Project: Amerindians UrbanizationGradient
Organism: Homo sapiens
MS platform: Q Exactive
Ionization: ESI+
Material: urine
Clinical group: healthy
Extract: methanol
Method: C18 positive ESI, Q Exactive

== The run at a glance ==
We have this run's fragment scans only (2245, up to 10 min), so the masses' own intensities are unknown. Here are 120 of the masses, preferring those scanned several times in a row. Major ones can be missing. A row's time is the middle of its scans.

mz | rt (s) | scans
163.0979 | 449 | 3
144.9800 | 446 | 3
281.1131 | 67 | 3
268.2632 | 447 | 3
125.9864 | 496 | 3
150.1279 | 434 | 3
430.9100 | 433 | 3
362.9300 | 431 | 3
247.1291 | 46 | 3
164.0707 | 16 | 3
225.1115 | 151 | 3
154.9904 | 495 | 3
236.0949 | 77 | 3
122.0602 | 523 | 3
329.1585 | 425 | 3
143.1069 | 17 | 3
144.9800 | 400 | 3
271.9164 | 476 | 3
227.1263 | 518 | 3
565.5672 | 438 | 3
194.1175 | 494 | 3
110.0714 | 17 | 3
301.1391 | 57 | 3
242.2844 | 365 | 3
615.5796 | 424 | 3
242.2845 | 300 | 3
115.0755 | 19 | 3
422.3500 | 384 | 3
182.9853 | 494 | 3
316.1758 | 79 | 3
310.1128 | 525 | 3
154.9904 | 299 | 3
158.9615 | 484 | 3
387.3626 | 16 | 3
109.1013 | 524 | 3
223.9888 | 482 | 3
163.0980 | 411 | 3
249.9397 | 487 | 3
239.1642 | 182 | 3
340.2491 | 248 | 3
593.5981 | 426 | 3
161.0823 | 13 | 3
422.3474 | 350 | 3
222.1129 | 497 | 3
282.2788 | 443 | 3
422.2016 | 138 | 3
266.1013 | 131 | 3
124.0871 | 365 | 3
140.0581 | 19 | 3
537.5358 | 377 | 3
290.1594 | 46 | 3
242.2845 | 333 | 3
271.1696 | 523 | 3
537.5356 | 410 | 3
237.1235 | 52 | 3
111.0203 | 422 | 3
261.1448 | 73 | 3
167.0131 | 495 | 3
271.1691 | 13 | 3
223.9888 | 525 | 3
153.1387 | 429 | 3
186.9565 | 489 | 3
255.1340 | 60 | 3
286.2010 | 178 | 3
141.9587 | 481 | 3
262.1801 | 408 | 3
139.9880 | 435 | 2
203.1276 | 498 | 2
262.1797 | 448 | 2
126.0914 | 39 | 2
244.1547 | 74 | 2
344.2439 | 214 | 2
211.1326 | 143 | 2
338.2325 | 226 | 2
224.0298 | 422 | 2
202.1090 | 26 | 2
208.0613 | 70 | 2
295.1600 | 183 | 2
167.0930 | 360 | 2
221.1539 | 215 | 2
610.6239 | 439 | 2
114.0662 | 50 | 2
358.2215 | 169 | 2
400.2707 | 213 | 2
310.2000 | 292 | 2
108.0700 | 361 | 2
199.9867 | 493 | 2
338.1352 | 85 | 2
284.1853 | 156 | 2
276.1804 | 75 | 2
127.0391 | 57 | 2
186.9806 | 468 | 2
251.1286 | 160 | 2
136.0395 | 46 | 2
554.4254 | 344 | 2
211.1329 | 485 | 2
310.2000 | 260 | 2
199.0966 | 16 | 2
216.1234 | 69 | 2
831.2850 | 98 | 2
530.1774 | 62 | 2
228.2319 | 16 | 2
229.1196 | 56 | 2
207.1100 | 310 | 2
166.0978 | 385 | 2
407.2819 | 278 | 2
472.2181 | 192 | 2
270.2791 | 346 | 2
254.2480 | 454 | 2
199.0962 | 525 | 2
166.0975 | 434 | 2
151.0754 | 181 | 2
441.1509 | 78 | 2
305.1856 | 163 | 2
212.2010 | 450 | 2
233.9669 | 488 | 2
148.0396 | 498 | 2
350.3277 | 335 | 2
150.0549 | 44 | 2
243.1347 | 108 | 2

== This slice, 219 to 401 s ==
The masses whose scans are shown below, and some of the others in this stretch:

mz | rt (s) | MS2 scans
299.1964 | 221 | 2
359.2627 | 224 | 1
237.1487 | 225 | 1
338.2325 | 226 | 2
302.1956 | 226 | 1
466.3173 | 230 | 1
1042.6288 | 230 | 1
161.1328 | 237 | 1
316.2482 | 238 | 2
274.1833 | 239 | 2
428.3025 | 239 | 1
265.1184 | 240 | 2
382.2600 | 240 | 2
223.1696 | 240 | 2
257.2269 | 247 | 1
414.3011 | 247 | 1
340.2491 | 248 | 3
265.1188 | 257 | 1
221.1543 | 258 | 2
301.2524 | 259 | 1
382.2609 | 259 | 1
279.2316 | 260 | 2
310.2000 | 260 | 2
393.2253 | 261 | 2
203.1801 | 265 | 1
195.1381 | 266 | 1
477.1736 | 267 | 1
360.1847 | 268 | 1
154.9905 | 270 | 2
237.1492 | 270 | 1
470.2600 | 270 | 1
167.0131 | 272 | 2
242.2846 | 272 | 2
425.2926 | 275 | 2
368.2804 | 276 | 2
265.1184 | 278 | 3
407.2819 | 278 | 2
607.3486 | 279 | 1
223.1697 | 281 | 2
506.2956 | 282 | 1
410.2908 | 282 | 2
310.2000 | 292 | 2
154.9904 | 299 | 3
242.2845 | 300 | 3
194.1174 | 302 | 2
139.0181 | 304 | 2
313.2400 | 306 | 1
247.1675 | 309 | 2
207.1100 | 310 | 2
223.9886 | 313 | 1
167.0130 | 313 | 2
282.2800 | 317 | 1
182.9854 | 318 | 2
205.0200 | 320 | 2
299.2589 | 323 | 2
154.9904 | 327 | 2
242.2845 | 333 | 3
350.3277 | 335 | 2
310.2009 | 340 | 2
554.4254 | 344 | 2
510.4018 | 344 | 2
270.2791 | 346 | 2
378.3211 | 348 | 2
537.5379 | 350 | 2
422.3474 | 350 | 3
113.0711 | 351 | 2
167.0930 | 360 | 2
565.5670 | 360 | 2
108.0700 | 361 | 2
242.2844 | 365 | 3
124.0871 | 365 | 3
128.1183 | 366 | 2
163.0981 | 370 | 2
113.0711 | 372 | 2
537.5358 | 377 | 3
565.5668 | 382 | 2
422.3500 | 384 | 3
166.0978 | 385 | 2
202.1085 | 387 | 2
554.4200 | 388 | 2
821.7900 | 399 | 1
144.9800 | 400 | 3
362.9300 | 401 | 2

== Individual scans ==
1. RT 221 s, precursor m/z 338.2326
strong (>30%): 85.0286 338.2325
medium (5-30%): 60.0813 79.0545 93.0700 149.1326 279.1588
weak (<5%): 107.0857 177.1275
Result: Fragments are those of a acylcarnitine. Mass fits CAR 12:3, C19H31NO4, as [M+H]+. Double-bond position and branching are not determined.
Fragment ions: 60.0813 = C3H10N+ | 79.0545 = C6H7+ | 85.0286 = C4H5O2+ | 93.0700 = C7H9+ | 107.0857 = C8H11+ | 149.1326 = C11H17+ | 177.1275 = C12H17O+ | 279.1588 = C16H23O4+ | 338.2325 = precursor

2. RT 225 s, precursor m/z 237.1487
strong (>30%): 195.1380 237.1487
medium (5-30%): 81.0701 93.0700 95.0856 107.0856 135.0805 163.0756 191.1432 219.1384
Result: The ion is C14H21O3+.
Fragment ions: 81.0701 = C6H9+ | 93.0700 = C7H9+ | 95.0856 = C7H11+ | 107.0856 = C8H11+ | 135.0805 = C9H11O+ | 163.0756 = C10H11O2+ | 191.1432 = C13H19O+ | 195.1380 = C12H19O2+ | 219.1384 = C14H19O2+ | 237.1487 = precursor

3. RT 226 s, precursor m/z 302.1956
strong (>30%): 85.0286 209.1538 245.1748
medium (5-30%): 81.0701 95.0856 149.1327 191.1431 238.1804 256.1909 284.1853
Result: Level 3: CAR 8:1;O | C15H27NO5 | [M+H]+.
Fragment ions: 81.0701 = C6H9+ | 85.0286 = C4H5O2+ | 95.0856 = C7H11+ | 149.1327 = C11H17+ | 191.1431 = C13H19O+ | 209.1538 = C13H21O2+ | 238.1804 = C14H24NO2+ | 245.1748 = C13H25O4+ | 256.1909 = C14H26NO3+ | 284.1853 = C15H26NO4+

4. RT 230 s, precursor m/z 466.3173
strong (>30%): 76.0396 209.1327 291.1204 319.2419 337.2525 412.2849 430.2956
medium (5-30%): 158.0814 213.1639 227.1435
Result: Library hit: glycocholic acid; C26H43NO6; [M+H]+; CC(CCC(=O)NCC(=O)O)C1CCC2C3C(O)CC4CC(O)CCC4(C)C3CC(O)C12C. Compound class: Lipids and lipid-like molecules > Steroids and steroid derivatives.
Fragment ions: 76.0396 = C2H6NO2+ | 158.0814 = C7H12NO3+ from *C(C)CCC(=O)NCC(=O)O | 209.1327 = C16H17+ | 213.1639 = C16H21+ | 227.1435 = C16H19O+ | 319.2419 = C24H31+ | 337.2525 = C24H33O+ | 412.2849 = C26H38NO3+ | 430.2956 = C26H40NO4+

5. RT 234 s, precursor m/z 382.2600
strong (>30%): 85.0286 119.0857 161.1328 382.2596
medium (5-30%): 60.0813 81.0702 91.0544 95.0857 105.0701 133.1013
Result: Level 3: CAR 14:3;O | C21H35NO5 | [M+H]+.
Fragment ions: 60.0813 = C3H10N+ | 81.0702 = C6H9+ | 85.0286 = C4H5O2+ | 91.0544 = C7H7+ | 95.0857 = C7H11+ | 105.0701 = C8H9+ | 119.0857 = C9H11+ | 133.1013 = C10H13+ | 161.1328 = C12H17+ | 382.2596 = precursor

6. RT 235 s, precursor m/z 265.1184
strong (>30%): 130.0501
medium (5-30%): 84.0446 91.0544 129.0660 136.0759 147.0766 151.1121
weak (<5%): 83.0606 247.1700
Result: C13H16N2O4, seen as [M+H]+. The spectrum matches Phenylacetylglutamine, NC(=O)CCC(NC(=O)Cc1ccccc1)C(=O)O (MSI level 2). Isomers are not excluded. (Organic acids and derivatives / Carboxylic acids and derivatives).
Fragment ions: 83.0606 = C4H7N2+ | 84.0446 = C4H6NO+ | 91.0544 = C7H7+ benzyl/tropylium | 129.0660 = C5H9N2O2+ | 130.0501 = C5H8NO3+ from *C(CCC(N)=O)C(=O)O | 136.0759 = C8H10NO+ from *NC(=O)Cc1ccccc1 | 147.0766 = C5H11N2O3+ from *NC(CCC(N)=O)C(=O)O

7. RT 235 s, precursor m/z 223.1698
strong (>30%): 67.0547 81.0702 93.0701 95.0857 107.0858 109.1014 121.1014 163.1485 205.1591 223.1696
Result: The ion is C14H23O2+.
Fragment ions: 67.0547 = C5H7+ | 81.0702 = C6H9+ | 93.0701 = C7H9+ | 95.0857 = C7H11+ | 107.0858 = C8H11+ | 109.1014 = C8H13+ | 121.1014 = C9H13+ | 163.1485 = C12H19+ | 205.1591 = C14H21O+ | 223.1696 = precursor

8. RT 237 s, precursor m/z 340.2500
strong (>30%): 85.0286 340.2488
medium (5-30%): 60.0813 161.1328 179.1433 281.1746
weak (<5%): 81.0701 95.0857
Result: acylcarnitine; CAR 12:2; C19H33NO4; [M+H]+. The chain is known only by its carbons and double bonds.
Fragment ions: 60.0813 = C3H10N+ | 81.0701 = C6H9+ | 85.0286 = C4H5O2+ | 95.0857 = C7H11+ | 161.1328 = C12H17+ | 179.1433 = C12H19O+ | 281.1746 = C16H25O4+ | 340.2488 = precursor

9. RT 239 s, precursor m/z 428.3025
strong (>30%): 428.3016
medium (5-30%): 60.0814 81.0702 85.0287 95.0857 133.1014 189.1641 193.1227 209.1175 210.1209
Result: Lipid: CAR 16:2;O2 (C23H41NO6, [M+H]+). The places of the oxygens and of any double bond are not determined.
Fragment ions: 60.0814 = C3H10N+ | 81.0702 = C6H9+ | 85.0287 = C4H5O2+ | 95.0857 = C7H11+ | 133.1014 = C10H13+ | 189.1641 = C14H21+ | 193.1227 = C12H17O2+ | 209.1175 = C12H17O3+ | 428.3016 = precursor

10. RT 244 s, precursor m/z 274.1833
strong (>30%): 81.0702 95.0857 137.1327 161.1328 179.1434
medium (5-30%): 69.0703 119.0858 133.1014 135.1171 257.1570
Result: Ion formula probably C14H28NO2S+.
Fragment ions: 69.0703 = C5H9+ | 81.0702 = C6H9+ | 95.0857 = C7H11+ | 119.0858 = C9H11+ | 133.1014 = C10H13+ | 135.1171 = C10H15+ | 137.1327 = C10H17+ | 161.1328 = C12H17+ | 179.1434 = C12H19O+ | 257.1570 = C14H25O2S+

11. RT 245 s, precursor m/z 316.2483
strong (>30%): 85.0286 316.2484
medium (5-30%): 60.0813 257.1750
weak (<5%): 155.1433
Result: Lipid CAR 10:0 (C17H33NO4, [M+H]+), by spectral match. Compound class: acylcarnitine.
Fragment ions: 60.0813 = C3H10N+ | 85.0286 = C4H5O2+ | 155.1433 = C10H19O+ | 257.1750 = C14H25O4+ | 316.2484 = precursor

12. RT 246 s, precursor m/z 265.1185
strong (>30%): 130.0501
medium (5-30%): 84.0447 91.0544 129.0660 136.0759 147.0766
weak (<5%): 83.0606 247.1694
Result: Putatively Phenylacetylglutamine (C13H16N2O4, [M+H]+): NC(=O)CCC(NC(=O)Cc1ccccc1)C(=O)O. Compound class: Carboxylic acids and derivatives.
Fragment ions: 83.0606 = C4H7N2+ | 84.0447 = C4H6NO+ | 91.0544 = C7H7+ benzyl/tropylium | 129.0660 = C5H9N2O2+ | 130.0501 = C5H8NO3+ from *C(CCC(N)=O)C(=O)O | 136.0759 = C8H10NO+ from *NC(=O)Cc1ccccc1 | 147.0766 = C5H11N2O3+ from *NC(CCC(N)=O)C(=O)O

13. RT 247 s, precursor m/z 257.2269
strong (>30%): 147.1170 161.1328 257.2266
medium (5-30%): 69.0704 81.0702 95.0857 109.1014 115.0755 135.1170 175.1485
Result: The ion is C19H29+.
Fragment ions: 69.0704 = C5H9+ | 81.0702 = C6H9+ | 95.0857 = C7H11+ | 109.1014 = C8H13+ | 135.1170 = C10H15+ | 147.1170 = C11H15+ | 161.1328 = C12H17+ | 175.1485 = C13H19+ | 257.2266 = precursor
Chance of each structure: 0.10 Androstane-3,17-diol, CC12CCC3C(CCC4CC(O)CCC43C)C1CCC2O as [M+H-2H2O]+ | 0.09 CC12CCCC1C1CC=C3CC(O)CCC3(C)C1CC2 as [M+H-H2O]+ | 0.09 CC12CCCC=C1CCC1C2CCC2(C)C(O)CCC12 as [M+H-H2O]+ | 0.72 something else

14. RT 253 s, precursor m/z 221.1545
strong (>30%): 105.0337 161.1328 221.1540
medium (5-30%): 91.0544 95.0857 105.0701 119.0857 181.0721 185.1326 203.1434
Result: Likely formula C14H20O2 ([M+H]+, ion C14H21O2+).
Fragment ions: 91.0544 = C7H7+ | 95.0857 = C7H11+ | 105.0337 = C7H5O+ | 105.0701 = C8H9+ | 119.0857 = C9H11+ | 161.1328 = C12H17+ | 185.1326 = C14H17+ | 203.1434 = C14H19O+ | 221.1540 = precursor

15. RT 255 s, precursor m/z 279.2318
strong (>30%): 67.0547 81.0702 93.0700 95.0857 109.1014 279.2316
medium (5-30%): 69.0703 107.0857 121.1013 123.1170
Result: The ion is C18H31O2+. Class: Fatty Acyls.
Fragment ions: 67.0547 = C5H7+ | 69.0703 = C5H9+ | 81.0702 = C6H9+ | 93.0700 = C7H9+ | 95.0857 = C7H11+ | 107.0857 = C8H11+ | 109.1014 = C8H13+ | 121.1013 = C9H13+ | 123.1170 = C9H15+ | 279.2316 = precursor

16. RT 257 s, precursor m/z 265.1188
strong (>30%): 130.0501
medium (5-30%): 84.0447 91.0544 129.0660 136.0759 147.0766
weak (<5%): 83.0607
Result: Neutral formula C13H16N2O4 ([M+H]+); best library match Phenylacetylglutamine, SMILES NC(=O)CCC(NC(=O)Cc1ccccc1)C(=O)O. Isomers are not excluded. Belongs to Organic acids and derivatives / Carboxylic acids and derivatives.
Fragment ions: 83.0607 = C4H7N2+ | 84.0447 = C4H6NO+ | 91.0544 = C7H7+ benzyl/tropylium | 129.0660 = C5H9N2O2+ | 130.0501 = C5H8NO3+ from *C(CCC(N)=O)C(=O)O | 136.0759 = C8H10NO+ from *NC(=O)Cc1ccccc1 | 147.0766 = C5H11N2O3+ from *NC(CCC(N)=O)C(=O)O

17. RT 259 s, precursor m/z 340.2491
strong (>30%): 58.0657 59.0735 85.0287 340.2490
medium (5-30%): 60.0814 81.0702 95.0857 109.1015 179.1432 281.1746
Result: acylcarnitine; CAR 12:2; C19H33NO4; [M+H]+. The chain is known only by its carbons and double bonds.
Fragment ions: 58.0657 = C3H8N+ | 60.0814 = C3H10N+ | 81.0702 = C6H9+ | 85.0287 = C4H5O2+ | 95.0857 = C7H11+ | 109.1015 = C8H13+ | 179.1432 = C12H19O+ | 281.1746 = C16H25O4+ | 340.2490 = precursor

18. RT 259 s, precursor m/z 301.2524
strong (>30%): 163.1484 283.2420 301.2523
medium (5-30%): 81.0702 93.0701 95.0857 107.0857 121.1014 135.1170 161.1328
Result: The ion is C21H33O+. Class: Steroids and steroid derivatives.
Fragment ions: 81.0702 = C6H9+ | 93.0701 = C7H9+ | 95.0857 = C7H11+ | 107.0857 = C8H11+ | 121.1014 = C9H13+ | 135.1170 = C10H15+ | 161.1328 = C12H17+ | 163.1484 = C12H19+ | 283.2420 = C21H31+ | 301.2523 = precursor

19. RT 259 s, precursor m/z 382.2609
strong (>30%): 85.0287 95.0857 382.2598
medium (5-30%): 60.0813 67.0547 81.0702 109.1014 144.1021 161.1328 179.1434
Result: CAR 14:3;O, C21H35NO5, [M+H]+; acylcarnitine by its class-specific fragments. The places of the oxygens and of any double bond are not determined.
Fragment ions: 60.0813 = C3H10N+ | 67.0547 = C5H7+ | 81.0702 = C6H9+ | 85.0287 = C4H5O2+ | 95.0857 = C7H11+ | 109.1014 = C8H13+ | 144.1021 = C7H14NO2+ | 161.1328 = C12H17+ | 179.1434 = C12H19O+ | 382.2598 = precursor

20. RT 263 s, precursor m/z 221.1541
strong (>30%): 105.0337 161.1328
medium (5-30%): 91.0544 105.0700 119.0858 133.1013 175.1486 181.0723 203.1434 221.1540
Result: The ion is C14H21O2+.
Fragment ions: 91.0544 = C7H7+ | 105.0337 = C7H5O+ | 105.0700 = C8H9+ | 119.0858 = C9H11+ | 133.1013 = C10H13+ | 161.1328 = C12H17+ | 175.1486 = C13H19+ | 203.1434 = C14H19O+ | 221.1540 = precursor

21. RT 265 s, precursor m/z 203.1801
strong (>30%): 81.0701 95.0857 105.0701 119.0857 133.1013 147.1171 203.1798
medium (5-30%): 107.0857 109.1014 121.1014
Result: The ion is C15H23+.
Fragment ions: 81.0701 = C6H9+ | 95.0857 = C7H11+ | 105.0701 = C8H9+ | 107.0857 = C8H11+ | 109.1014 = C8H13+ | 119.0857 = C9H11+ | 121.1014 = C9H13+ | 133.1013 = C10H13+ | 147.1171 = C11H15+ | 203.1798 = precursor

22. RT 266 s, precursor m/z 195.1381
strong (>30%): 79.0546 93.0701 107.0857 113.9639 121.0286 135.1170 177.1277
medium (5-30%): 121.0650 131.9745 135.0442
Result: The ion is C12H19O2+.
Fragment ions: 79.0546 = C6H7+ | 93.0701 = C7H9+ | 107.0857 = C8H11+ | 121.0650 = C8H9O+ | 135.1170 = C10H15+ | 177.1277 = C12H17O+

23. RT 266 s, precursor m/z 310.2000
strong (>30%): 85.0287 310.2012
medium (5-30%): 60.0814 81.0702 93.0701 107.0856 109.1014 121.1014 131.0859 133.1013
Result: acylcarnitine; CAR 10:3; C17H27NO4; [M+H]+.
Fragment ions: 60.0814 = C3H10N+ | 81.0702 = C6H9+ | 85.0287 = C4H5O2+ | 93.0701 = C7H9+ | 107.0856 = C8H11+ | 109.1014 = C8H13+ | 121.1014 = C9H13+ | 131.0859 = C10H11+ | 133.1013 = C10H13+ | 310.2012 = precursor

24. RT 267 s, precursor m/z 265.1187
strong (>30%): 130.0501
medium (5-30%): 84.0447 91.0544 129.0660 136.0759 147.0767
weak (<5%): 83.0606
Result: Neutral formula C13H16N2O4 ([M+H]+); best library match Phenylacetylglutamine, SMILES c1ccccc1CC(=O)NC(CCC(N)=O)C(=O)O. Class: Organic acids and derivatives / Carboxylic acids and derivatives.
Fragment ions: 83.0606 = C4H7N2+ | 84.0447 = C4H6NO+ | 91.0544 = C7H7+ benzyl/tropylium | 129.0660 = C5H9N2O2+ | 130.0501 = C5H8NO3+ from *C(CCC(N)=O)C(=O)O | 136.0759 = C8H10NO+ from *NC(=O)Cc1ccccc1 | 147.0767 = C5H11N2O3+ from *NC(CCC(N)=O)C(=O)O

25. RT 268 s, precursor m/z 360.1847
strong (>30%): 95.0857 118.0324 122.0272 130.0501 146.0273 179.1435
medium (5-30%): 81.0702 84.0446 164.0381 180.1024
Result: Likely formula C17H29NO5S ([M+H]+, ion C17H30NO5S+). Class: Carboxylic acids and derivatives.
Fragment ions: 81.0702 = C6H9+ | 84.0446 = C4H6NO+ | 95.0857 = C7H11+ | 118.0324 = C4H8NOS+ | 122.0272 = C3H8NO2S+ | 130.0501 = C5H8NO3+ | 146.0273 = C5H8NO2S+ | 164.0381 = C5H10NO3S+ | 179.1435 = C12H19O+ | 180.1024 = C10H14NO2+
Chance of each structure for C17H29NO5S [M+H]+: 0.10 CCCCCCCC=CC(CC(=O)O)SCC(NC(C)=O)C(=O)O (in silico) | 0.03 CCCCCCCCC1OC(=O)CC1SCC(NC(C)=O)C(=O)O (in silico) | 0.87 something else

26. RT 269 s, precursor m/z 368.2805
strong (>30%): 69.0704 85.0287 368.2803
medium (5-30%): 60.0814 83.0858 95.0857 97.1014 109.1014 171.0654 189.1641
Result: Fragments are those of a acylcarnitine. Mass fits CAR 14:2, C21H37NO4, as [M+H]+. The chain is known only by its carbons and double bonds.
Fragment ions: 60.0814 = C3H10N+ | 69.0704 = C5H9+ | 83.0858 = C6H11+ | 85.0287 = C4H5O2+ | 95.0857 = C7H11+ | 97.1014 = C7H13+ | 109.1014 = C8H13+ | 171.0654 = C8H11O4+ | 189.1641 = C14H21+ | 368.2803 = precursor

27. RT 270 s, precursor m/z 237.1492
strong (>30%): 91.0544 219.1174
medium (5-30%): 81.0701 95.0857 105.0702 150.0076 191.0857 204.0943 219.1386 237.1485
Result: The ion is C14H21O3+.
Fragment ions: 81.0701 = C6H9+ | 91.0544 = C7H7+ | 95.0857 = C7H11+ | 105.0702 = C8H9+ | 219.1386 = C14H19O2+ | 237.1485 = precursor

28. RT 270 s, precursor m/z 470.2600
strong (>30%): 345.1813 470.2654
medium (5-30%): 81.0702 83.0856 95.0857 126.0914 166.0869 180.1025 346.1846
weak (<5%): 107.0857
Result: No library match. No formula scored well. Low-mass fragments fit 95.0857 C7H11+, 83.0856 C6H11+, 81.0702 C6H9+.

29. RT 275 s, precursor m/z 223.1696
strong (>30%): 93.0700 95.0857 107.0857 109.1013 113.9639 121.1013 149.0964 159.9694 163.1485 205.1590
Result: The ion is C14H23O2+.
Fragment ions: 93.0700 = C7H9+ | 95.0857 = C7H11+ | 107.0857 = C8H11+ | 109.1013 = C8H13+ | 121.1013 = C9H13+ | 149.0964 = C10H13O+ | 163.1485 = C12H19+ | 205.1590 = C14H21O+

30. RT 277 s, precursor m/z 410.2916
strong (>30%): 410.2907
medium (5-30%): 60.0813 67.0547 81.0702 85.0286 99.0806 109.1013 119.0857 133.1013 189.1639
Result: acylcarnitine; CAR 16:3;O; C23H39NO5; [M+H]+.
Fragment ions: 60.0813 = C3H10N+ | 67.0547 = C5H7+ | 81.0702 = C6H9+ | 85.0286 = C4H5O2+ | 99.0806 = C6H11O+ | 109.1013 = C8H13+ | 119.0857 = C9H11+ | 133.1013 = C10H13+ | 189.1639 = C14H21+ | 410.2907 = precursor

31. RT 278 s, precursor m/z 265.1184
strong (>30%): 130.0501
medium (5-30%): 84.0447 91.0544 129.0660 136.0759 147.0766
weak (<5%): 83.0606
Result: Putatively Phenylacetylglutamine (C13H16N2O4, [M+H]+): NC(=O)CCC(NC(=O)Cc1ccccc1)C(=O)O Stereochemistry is not determined. (Organic acids and derivatives > Carboxylic acids and derivatives).
Fragment ions: 83.0606 = C4H7N2+ | 84.0447 = C4H6NO+ | 91.0544 = C7H7+ benzyl/tropylium | 129.0660 = C5H9N2O2+ | 130.0501 = C5H8NO3+ from *C(CCC(N)=O)C(=O)O | 136.0759 = C8H10NO+ from *NC(=O)Cc1ccccc1 | 147.0766 = C5H11N2O3+ from *NC(CCC(N)=O)C(=O)O

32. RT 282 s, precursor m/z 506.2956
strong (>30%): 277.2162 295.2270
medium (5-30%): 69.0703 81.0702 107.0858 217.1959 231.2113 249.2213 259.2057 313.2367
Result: Likely formula C24H40O10 ([M+NH4]+, ion C24H44NO10+).
Fragment ions: 69.0703 = C5H9+ | 81.0702 = C6H9+ | 107.0858 = C8H11+ | 217.1959 = C16H25+ | 231.2113 = C17H27+ | 249.2213 = C17H29O+ | 259.2057 = C18H27O+ | 277.2162 = C18H29O2+ | 295.2270 = C18H31O3+ | 313.2367 = C18H33O4+

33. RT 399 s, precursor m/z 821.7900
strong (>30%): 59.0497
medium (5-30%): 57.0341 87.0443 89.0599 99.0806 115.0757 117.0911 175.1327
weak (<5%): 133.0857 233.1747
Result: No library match. No formula scored well. Low-mass fragments fit 115.0757 C6H11O2+, 99.0806 C6H11O+, 89.0599 C4H9O2+, 87.0443 C4H7O2+, 59.0497 C3H7O+, 57.0341 C3H5O+.

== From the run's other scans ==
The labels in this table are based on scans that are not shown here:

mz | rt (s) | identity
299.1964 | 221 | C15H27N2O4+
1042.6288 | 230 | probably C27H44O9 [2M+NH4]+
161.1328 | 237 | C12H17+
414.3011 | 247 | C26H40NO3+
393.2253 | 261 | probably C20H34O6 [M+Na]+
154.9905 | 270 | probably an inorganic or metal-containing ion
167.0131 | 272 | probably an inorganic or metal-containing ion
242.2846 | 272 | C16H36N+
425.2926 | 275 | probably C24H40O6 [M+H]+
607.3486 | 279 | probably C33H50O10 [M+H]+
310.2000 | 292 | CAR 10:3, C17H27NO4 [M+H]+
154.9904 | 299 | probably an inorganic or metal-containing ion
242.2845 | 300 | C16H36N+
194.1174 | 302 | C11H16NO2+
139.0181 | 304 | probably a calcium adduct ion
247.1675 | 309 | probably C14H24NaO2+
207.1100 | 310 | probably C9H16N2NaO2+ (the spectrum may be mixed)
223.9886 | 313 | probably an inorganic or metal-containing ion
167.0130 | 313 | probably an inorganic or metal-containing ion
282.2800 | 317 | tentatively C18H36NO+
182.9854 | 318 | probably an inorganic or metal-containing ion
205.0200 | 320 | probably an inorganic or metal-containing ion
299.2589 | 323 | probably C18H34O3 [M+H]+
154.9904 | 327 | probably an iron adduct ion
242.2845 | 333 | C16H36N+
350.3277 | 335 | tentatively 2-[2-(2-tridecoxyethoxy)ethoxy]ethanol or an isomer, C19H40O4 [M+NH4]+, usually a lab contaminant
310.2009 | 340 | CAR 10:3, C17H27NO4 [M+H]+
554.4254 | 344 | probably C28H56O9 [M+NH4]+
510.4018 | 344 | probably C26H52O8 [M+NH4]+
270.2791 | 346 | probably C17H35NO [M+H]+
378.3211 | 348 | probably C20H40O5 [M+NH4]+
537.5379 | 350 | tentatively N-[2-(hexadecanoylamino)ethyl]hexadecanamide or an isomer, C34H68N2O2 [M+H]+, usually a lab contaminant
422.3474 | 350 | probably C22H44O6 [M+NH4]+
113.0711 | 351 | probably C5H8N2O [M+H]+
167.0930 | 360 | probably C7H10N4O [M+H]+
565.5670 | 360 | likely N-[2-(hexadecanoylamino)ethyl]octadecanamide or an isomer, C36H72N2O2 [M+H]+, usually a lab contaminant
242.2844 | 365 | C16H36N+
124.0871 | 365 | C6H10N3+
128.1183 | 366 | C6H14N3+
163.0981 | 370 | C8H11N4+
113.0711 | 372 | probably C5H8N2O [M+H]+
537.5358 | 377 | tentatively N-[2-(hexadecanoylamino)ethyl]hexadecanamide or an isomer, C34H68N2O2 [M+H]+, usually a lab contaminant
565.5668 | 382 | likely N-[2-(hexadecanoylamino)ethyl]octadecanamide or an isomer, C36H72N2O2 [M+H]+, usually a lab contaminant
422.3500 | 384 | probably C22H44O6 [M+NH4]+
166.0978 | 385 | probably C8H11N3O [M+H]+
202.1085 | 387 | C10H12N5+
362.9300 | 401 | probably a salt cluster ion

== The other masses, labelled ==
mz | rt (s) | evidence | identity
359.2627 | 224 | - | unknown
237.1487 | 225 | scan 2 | C14H21O3+
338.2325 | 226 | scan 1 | CAR 12:3, C19H31NO4 [M+H]+
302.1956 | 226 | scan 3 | CAR 8:1;O, C15H27NO5 [M+H]+
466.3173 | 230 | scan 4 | putatively glycocholic acid, C26H43NO6 [M+H]+
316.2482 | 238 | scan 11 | putatively CAR 10:0, C17H33NO4 [M+H]+
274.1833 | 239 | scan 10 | tentatively C14H28NO2S+
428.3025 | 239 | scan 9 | CAR 16:2;O2, C23H41NO6 [M+H]+
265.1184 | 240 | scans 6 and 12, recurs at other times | putatively Phenylacetylglutamine, C13H16N2O4 [M+H]+ (perhaps background, or a peak's tail)
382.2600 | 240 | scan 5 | CAR 14:3;O, C21H35NO5 [M+H]+
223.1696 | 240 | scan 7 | C14H23O2+
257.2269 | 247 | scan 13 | C19H29+
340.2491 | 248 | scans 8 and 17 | CAR 12:2, C19H33NO4 [M+H]+
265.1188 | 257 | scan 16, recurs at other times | putatively Phenylacetylglutamine, C13H16N2O4 [M+H]+ (perhaps background, or a peak's tail)
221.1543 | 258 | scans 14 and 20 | probably C14H20O2 [M+H]+
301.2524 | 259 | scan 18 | C21H33O+
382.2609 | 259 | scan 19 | CAR 14:3;O, C21H35NO5 [M+H]+
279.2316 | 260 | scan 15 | C18H31O2+
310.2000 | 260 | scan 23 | CAR 10:3, C17H27NO4 [M+H]+
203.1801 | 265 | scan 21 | C15H23+
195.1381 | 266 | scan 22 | C12H19O2+
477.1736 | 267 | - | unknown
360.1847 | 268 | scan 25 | probably C17H29NO5S [M+H]+
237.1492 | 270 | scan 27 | C14H21O3+
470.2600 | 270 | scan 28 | unknown
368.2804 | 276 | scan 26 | CAR 14:2, C21H37NO4 [M+H]+
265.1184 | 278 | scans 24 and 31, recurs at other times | putatively Phenylacetylglutamine, C13H16N2O4 [M+H]+ (perhaps background, or a peak's tail)
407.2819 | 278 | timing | probably [M+H-H2O]+ of the molecule that gives 425.2926 (C24H40O6)
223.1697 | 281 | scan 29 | C14H23O2+
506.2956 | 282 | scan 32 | probably C24H40O10 [M+NH4]+
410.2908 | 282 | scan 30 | CAR 16:3;O, C23H39NO5 [M+H]+
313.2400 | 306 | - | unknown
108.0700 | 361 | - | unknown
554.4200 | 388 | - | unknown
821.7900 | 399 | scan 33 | unknown
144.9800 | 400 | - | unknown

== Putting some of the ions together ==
- At 275 s, 2 masses probably come from one molecule, C24H40O6: 425.2926 [M+H]+ and 407.2819 [M+H-H2O]+.